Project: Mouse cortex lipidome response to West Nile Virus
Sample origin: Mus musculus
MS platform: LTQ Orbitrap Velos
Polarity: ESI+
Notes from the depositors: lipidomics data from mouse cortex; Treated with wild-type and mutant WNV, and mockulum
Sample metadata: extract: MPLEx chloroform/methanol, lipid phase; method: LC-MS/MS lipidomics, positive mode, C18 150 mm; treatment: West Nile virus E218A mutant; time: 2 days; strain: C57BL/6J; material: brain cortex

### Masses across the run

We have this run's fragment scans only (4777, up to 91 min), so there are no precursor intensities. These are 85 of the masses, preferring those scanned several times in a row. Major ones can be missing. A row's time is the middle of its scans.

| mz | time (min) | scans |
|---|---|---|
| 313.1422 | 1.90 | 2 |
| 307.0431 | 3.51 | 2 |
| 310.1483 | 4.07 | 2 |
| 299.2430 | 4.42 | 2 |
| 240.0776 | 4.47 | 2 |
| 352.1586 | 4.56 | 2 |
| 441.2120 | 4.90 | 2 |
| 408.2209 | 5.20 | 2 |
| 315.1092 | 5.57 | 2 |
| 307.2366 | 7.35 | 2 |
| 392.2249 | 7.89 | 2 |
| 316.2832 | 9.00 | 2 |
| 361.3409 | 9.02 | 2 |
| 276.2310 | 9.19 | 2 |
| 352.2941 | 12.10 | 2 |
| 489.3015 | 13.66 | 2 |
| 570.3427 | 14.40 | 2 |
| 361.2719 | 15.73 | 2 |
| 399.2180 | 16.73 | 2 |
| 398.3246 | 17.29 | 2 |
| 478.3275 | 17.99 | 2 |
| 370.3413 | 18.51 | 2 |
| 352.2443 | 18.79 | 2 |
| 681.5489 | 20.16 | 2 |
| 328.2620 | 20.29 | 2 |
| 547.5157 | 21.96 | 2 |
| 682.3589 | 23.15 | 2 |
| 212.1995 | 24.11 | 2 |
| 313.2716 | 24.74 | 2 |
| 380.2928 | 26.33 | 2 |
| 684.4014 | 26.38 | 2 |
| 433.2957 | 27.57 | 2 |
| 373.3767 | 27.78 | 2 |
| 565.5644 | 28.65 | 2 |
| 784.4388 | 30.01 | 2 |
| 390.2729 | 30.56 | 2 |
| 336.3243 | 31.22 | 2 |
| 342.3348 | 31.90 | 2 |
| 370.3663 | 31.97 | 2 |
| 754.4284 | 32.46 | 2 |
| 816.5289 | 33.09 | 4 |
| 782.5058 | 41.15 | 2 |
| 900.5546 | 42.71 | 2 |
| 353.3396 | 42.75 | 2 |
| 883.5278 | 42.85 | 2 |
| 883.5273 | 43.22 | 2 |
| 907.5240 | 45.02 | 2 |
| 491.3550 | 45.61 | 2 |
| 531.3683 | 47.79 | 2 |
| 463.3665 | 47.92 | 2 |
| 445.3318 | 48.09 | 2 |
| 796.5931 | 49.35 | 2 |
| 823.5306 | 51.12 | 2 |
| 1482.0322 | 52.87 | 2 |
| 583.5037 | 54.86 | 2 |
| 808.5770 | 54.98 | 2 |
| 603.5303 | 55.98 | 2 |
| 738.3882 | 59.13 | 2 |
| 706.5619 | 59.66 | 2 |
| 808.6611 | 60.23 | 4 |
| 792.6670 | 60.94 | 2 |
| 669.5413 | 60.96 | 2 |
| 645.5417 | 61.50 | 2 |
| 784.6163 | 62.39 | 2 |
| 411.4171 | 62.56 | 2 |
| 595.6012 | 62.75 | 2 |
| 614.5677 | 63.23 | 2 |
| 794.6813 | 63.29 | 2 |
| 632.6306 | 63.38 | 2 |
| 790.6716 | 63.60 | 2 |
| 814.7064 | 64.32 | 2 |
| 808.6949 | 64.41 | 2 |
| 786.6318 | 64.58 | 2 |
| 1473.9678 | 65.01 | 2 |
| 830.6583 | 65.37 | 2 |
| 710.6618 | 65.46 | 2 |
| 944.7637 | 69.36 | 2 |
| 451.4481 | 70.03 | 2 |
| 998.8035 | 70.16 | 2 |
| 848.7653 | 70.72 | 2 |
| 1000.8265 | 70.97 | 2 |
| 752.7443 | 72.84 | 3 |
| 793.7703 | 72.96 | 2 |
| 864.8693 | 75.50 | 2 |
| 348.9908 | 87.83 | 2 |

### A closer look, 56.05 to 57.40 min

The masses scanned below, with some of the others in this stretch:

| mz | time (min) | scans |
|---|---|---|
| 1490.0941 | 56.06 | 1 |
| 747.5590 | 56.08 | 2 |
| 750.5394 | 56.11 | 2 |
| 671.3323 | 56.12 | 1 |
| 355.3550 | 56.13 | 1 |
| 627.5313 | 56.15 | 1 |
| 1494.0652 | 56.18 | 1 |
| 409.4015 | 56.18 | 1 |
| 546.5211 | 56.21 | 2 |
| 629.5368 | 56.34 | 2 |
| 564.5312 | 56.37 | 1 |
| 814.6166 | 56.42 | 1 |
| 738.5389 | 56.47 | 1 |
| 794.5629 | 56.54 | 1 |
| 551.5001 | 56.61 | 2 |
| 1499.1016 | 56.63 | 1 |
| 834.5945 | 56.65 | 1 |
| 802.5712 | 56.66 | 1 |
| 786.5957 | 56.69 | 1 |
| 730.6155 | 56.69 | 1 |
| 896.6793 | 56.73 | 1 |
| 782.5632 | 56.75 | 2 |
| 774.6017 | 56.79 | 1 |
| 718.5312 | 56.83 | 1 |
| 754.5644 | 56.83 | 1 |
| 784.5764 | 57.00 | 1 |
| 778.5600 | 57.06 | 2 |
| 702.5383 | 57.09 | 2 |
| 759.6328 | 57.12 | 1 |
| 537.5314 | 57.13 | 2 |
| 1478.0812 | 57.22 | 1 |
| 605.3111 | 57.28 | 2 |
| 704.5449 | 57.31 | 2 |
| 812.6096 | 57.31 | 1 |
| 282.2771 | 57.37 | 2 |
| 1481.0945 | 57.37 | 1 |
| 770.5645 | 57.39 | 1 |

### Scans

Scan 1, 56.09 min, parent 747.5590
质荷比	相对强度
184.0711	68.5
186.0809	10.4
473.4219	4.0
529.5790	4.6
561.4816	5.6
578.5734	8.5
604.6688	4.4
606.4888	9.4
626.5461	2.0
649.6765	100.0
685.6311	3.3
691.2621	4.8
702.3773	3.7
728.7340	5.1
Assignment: Best ion formula, uncertain: C40H80N2O8P+.

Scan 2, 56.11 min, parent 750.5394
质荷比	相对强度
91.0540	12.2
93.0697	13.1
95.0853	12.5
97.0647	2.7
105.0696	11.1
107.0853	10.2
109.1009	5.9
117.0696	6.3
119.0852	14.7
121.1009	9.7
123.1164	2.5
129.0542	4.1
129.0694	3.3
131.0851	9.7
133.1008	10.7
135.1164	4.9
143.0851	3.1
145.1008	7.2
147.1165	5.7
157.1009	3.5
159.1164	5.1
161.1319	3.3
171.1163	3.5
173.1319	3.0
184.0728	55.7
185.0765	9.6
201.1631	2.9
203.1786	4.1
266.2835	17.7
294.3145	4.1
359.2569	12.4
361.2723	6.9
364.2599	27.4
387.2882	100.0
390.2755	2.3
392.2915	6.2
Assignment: Composition C43H77NO7P+; not identified further. Confidence 1.00.
Annotated peaks: 91.0540 = C7H7+ | 93.0697 = C7H9+ | 95.0853 = C7H11+ | 105.0696 = C8H9+ | 107.0853 = C8H11+ | 109.1009 = C8H13+ | 117.0696 = C9H9+ | 119.0852 = C9H11+ | 121.1009 = C9H13+ | 129.0542 = C6H9O3+ | 131.0851 = C10H11+ | 133.1008 = C10H13+ | 135.1164 = C10H15+ | 145.1008 = C11H13+ | 147.1165 = C11H15+ | 159.1164 = C12H15+ | 184.0728 = C5H15NO4P+ | 203.1786 = C15H23+ | 266.2835 = C18H36N+ | 294.3145 = C20H40N+ | 359.2569 = C23H35O3+ | 361.2723 = C23H37O3+ | 364.2599 = C18H39NO4P+ | 387.2882 = C25H39O3+ | 392.2915 = C20H43NO4P+

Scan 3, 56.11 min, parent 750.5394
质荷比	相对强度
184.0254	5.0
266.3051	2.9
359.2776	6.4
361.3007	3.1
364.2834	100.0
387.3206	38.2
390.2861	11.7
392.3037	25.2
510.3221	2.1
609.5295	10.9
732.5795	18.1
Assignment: Best ion formula, uncertain: C43H77NO7P+. Confidence 0.79.
Annotated peaks: 364.2834 = C22H38NO3+

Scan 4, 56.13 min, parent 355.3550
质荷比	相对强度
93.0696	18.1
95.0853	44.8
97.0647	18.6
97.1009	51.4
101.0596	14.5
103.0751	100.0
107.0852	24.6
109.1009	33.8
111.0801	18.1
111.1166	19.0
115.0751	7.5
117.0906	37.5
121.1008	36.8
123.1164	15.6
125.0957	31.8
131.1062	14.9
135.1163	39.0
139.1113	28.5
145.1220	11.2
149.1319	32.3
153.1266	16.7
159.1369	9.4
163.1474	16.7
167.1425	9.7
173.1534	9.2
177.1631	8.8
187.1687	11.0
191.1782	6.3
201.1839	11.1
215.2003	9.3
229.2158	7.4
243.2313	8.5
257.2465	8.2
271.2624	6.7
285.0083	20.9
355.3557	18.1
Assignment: Composition C23H47O2+; not identified further. Confidence 0.99. Class: Fatty Acyls.
Annotated peaks: 93.0696 = C7H9+ | 95.0853 = C7H11+ | 97.0647 = C6H9O+ | 97.1009 = C7H13+ | 101.0596 = C5H9O2+ | 103.0751 = C5H11O2+ | 107.0852 = C8H11+ | 109.1009 = C8H13+ | 111.0801 = C7H11O+ | 111.1166 = C8H15+ | 115.0751 = C6H11O2+ | 117.0906 = C6H13O2+ | 121.1008 = C9H13+ | 123.1164 = C9H15+ | 125.0957 = C8H13O+ | 131.1062 = C7H15O2+ | 135.1163 = C10H15+ | 139.1113 = C9H15O+ | 145.1220 = C8H17O2+ | 149.1319 = C11H17+ | 153.1266 = C10H17O+ | 159.1369 = C9H19O2+ | 163.1474 = C12H19+ | 167.1425 = C11H19O+ | 173.1534 = C10H21O2+ | 177.1631 = C13H21+ | 187.1687 = C11H23O2+ | 191.1782 = C14H23+ | 201.1839 = C12H25O2+ | 215.2003 = C13H27O2+ | 229.2158 = C14H29O2+ | 243.2313 = C15H31O2+ | 257.2465 = C16H33O2+ | 271.2624 = C17H35O2+ | 355.3557 = C23H47O2+ precursor

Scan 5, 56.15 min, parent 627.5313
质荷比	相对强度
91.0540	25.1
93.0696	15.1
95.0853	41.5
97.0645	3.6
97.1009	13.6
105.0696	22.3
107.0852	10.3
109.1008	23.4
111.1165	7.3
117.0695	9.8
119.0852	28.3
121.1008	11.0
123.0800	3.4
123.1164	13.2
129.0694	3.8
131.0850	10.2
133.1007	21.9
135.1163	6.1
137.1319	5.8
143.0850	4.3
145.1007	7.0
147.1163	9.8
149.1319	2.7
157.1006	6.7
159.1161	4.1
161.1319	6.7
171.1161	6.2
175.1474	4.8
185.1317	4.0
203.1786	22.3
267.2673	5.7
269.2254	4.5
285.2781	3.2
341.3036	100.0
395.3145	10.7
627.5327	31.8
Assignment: Likely formula C41H72O5 ([M+H-H2O]+, ion C41H71O4+). Confidence 0.95.
Annotated peaks: 91.0540 = C7H7+ | 93.0696 = C7H9+ | 95.0853 = C7H11+ | 97.1009 = C7H13+ | 105.0696 = C8H9+ | 107.0852 = C8H11+ | 109.1008 = C8H13+ | 111.1165 = C8H15+ | 117.0695 = C9H9+ | 119.0852 = C9H11+ | 121.1008 = C9H13+ | 123.1164 = C9H15+ | 131.0850 = C10H11+ | 133.1007 = C10H13+ | 135.1163 = C10H15+ | 137.1319 = C10H17+ | 143.0850 = C11H11+ | 145.1007 = C11H13+ | 147.1163 = C11H15+ | 157.1006 = C12H13+ | 159.1161 = C12H15+ | 161.1319 = C12H17+ | 171.1161 = C13H15+ | 175.1474 = C13H19+ | 185.1317 = C14H17+ | 203.1786 = C15H23+ | 267.2673 = C18H35O+ | 269.2254 = C20H29+ | 341.3036 = C21H41O3+ | 395.3145 = C24H43O4+ | 627.5327 = C41H71O4+ precursor

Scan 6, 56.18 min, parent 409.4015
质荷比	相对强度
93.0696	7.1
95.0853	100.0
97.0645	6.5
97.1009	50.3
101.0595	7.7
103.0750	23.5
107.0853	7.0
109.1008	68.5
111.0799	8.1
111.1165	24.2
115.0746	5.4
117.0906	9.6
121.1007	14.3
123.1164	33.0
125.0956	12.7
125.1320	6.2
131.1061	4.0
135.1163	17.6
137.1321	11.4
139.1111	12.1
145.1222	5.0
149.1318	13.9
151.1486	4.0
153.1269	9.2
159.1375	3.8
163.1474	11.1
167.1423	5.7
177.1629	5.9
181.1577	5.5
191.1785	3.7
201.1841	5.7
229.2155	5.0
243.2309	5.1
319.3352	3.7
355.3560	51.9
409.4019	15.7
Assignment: Ion C27H53O2+; neutral C27H52O2, RDBE 2; structure open.
Annotated peaks: 93.0696 = C7H9+ | 95.0853 = C7H11+ | 97.0645 = C6H9O+ | 97.1009 = C7H13+ | 101.0595 = C5H9O2+ | 103.0750 = C5H11O2+ | 107.0853 = C8H11+ | 109.1008 = C8H13+ | 111.0799 = C7H11O+ | 111.1165 = C8H15+ | 115.0746 = C6H11O2+ | 117.0906 = C6H13O2+ | 121.1007 = C9H13+ | 123.1164 = C9H15+ | 125.0956 = C8H13O+ | 125.1320 = C9H17+ | 135.1163 = C10H15+ | 137.1321 = C10H17+ | 139.1111 = C9H15O+ | 145.1222 = C8H17O2+ | 149.1318 = C11H17+ | 153.1269 = C10H17O+ | 163.1474 = C12H19+ | 167.1423 = C11H19O+ | 177.1629 = C13H21+ | 181.1577 = C12H21O+ | 201.1841 = C12H25O2+ | 229.2155 = C14H29O2+ | 243.2309 = C15H31O2+ | 355.3560 = C23H47O2+ | 409.4019 = C27H53O2+ precursor

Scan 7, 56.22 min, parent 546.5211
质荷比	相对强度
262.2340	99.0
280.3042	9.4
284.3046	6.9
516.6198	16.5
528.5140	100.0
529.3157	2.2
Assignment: Best ion formula, uncertain: C36H68NO2+. Much of the strong signal is not assigned to this ion.

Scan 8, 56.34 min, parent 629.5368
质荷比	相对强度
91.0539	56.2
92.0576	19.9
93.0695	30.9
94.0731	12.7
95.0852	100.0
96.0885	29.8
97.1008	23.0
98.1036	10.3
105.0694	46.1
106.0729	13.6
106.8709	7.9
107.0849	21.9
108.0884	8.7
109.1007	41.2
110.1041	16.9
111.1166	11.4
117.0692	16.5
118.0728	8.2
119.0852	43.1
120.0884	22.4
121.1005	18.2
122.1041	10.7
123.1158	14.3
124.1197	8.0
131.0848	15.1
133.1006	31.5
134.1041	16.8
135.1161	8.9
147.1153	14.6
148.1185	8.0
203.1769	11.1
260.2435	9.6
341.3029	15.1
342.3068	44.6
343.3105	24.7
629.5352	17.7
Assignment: Small ions: 135.1161 C10H15+, 133.1006 C10H13+, 131.0848 C10H11+, 123.1158 C9H15+, 121.1005 C9H13+, 119.0852 C9H11+, 117.0692 C9H9+, 111.1166 C8H15+, 109.1007 C8H13+, 107.0849 C8H11+, 105.0694 C8H9+, 97.1008 C7H13+, 95.0852 C7H11+, 93.0695 C7H9+, 91.0539 C7H7+. Formula: undetermined. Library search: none.

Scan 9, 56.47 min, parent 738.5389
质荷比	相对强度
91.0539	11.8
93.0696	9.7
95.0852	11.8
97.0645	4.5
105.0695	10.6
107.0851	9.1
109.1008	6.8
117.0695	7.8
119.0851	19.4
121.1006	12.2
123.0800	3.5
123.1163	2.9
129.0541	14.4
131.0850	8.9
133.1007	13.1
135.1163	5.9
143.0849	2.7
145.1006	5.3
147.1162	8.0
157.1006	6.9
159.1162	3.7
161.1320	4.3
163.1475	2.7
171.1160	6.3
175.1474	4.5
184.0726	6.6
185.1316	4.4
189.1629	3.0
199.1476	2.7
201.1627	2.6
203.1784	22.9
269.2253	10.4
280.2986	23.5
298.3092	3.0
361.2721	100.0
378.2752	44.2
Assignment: Composition C42H77NO7P+; not identified further. Confidence 1.00.
Annotated peaks: 91.0539 = C7H7+ | 93.0696 = C7H9+ | 95.0852 = C7H11+ | 97.0645 = C6H9O+ | 105.0695 = C8H9+ | 107.0851 = C8H11+ | 109.1008 = C8H13+ | 117.0695 = C9H9+ | 119.0851 = C9H11+ | 121.1006 = C9H13+ | 129.0541 = C6H9O3+ | 131.0850 = C10H11+ | 133.1007 = C10H13+ | 135.1163 = C10H15+ | 145.1006 = C11H13+ | 147.1162 = C11H15+ | 157.1006 = C12H13+ | 161.1320 = C12H17+ | 171.1160 = C13H15+ | 175.1474 = C13H19+ | 184.0726 = C5H15NO4P+ | 185.1316 = C14H17+ | 203.1784 = C15H23+ | 269.2253 = C20H29+ | 280.2986 = C19H38N+ | 361.2721 = C23H37O3+ | 378.2752 = C19H41NO4P+

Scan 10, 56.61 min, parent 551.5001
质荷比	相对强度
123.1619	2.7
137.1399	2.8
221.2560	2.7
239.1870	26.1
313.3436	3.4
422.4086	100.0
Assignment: Best ion formula, uncertain: C35H67O4+.

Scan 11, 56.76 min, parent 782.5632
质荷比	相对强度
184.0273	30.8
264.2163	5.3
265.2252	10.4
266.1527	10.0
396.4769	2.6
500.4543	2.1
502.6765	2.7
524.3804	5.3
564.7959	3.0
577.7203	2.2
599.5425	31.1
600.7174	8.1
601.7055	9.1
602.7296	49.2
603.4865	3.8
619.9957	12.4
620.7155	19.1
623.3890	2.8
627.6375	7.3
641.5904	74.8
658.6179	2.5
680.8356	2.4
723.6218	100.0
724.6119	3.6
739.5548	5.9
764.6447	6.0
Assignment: Best ion formula, uncertain: C44H81NO8P+. This scan alone may not settle the call. Much of the strong signal is not assigned to this ion.

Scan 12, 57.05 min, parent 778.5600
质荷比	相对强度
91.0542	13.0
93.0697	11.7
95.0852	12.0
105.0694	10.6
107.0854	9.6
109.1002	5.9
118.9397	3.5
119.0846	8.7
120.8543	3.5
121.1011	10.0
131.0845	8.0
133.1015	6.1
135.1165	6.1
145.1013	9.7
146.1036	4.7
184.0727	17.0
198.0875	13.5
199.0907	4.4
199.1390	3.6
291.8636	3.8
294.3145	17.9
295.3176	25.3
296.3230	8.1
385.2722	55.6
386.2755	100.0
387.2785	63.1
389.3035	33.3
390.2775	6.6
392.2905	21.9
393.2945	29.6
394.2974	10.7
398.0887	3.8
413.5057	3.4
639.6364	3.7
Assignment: Small ions: 145.1013 C11H13+, 135.1165 C10H15+, 131.0845 C10H11+, 121.1011 C9H13+, 119.0846 C9H11+, 109.1002 C8H13+, 107.0854 C8H11+, 105.0694 C8H9+, 95.0852 C7H11+, 93.0697 C7H9+, 91.0542 C7H7+. Formula: undetermined. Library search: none.

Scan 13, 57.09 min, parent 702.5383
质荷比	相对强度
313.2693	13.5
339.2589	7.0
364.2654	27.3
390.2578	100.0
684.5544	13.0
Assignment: Composition C39H77NO7P+; not identified further. This scan alone may not settle the call.

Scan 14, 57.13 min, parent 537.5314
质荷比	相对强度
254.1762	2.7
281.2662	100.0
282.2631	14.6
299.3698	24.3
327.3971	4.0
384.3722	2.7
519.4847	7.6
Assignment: Composition C34H69N2O2+; not identified further. This scan alone may not settle the call. Much of the strong signal is not assigned to this ion.

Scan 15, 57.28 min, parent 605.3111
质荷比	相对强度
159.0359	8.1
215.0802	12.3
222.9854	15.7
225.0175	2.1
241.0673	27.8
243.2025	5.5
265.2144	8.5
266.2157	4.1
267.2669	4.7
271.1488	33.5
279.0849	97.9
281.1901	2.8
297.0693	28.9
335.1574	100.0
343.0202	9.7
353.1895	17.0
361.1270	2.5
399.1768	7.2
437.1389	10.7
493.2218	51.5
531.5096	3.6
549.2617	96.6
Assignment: Composition C33H51O6P2+; not identified further. This scan alone may not settle the call.

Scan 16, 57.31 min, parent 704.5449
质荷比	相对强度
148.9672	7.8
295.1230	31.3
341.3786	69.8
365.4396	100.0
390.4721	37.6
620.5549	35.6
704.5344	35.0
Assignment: Best ion formula, uncertain: C39H77NO7P+. What was isolated is the M+2 isotope of that ion.

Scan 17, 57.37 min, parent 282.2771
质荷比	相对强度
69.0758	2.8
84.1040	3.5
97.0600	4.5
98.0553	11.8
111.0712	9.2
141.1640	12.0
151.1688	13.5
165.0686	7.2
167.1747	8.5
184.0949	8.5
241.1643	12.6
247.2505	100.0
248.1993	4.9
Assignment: Composition C18H36NO+; not identified further. This scan alone may not settle the call. Much of the strong signal is not assigned to this ion.

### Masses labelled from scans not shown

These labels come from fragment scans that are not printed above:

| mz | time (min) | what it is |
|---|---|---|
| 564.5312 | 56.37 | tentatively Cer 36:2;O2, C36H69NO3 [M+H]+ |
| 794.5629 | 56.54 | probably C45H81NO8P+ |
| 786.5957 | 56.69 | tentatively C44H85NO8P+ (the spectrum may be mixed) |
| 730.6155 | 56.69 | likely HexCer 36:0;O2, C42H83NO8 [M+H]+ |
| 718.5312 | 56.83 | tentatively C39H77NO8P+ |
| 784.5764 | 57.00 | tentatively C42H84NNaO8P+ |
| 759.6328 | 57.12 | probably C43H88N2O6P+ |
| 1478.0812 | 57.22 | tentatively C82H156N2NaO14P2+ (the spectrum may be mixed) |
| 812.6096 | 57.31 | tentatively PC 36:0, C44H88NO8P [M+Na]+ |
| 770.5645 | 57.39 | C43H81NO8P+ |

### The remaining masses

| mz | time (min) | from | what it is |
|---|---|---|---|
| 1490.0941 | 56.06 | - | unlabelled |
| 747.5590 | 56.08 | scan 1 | tentatively C40H80N2O8P+ |
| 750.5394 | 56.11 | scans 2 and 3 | C43H77NO7P+ |
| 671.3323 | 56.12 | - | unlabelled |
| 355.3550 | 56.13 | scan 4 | C23H47O2+ |
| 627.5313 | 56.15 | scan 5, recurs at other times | probably C41H72O5 [M+H-H2O]+ (perhaps background, or a peak's tail) |
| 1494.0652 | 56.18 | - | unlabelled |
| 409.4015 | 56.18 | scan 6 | C27H53O2+ |
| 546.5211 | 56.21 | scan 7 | tentatively C36H68NO2+ (the spectrum may be mixed) |
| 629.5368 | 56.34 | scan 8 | unlabelled |
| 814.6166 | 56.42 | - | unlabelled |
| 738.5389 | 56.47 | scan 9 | C42H77NO7P+ |
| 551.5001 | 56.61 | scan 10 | tentatively C35H67O4+ |
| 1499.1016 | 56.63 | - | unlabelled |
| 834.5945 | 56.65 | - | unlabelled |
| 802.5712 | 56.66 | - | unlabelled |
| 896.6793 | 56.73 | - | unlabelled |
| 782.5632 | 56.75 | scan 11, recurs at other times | tentatively C44H81NO8P+ (the spectrum may be mixed) (perhaps background, or a peak's tail) |
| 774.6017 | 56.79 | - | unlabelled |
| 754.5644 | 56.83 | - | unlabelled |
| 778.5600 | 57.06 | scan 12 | unlabelled |
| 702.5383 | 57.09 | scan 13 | probably C39H77NO7P+ |
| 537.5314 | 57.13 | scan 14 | probably C34H69N2O2+ (the spectrum may be mixed) |
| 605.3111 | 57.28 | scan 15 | probably C33H51O6P2+ |
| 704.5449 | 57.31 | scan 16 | perhaps an isotope peak of C39H77NO7P+ |
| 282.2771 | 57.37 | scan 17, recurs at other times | probably C18H36NO+ (the spectrum may be mixed) (perhaps background, or a peak's tail) |
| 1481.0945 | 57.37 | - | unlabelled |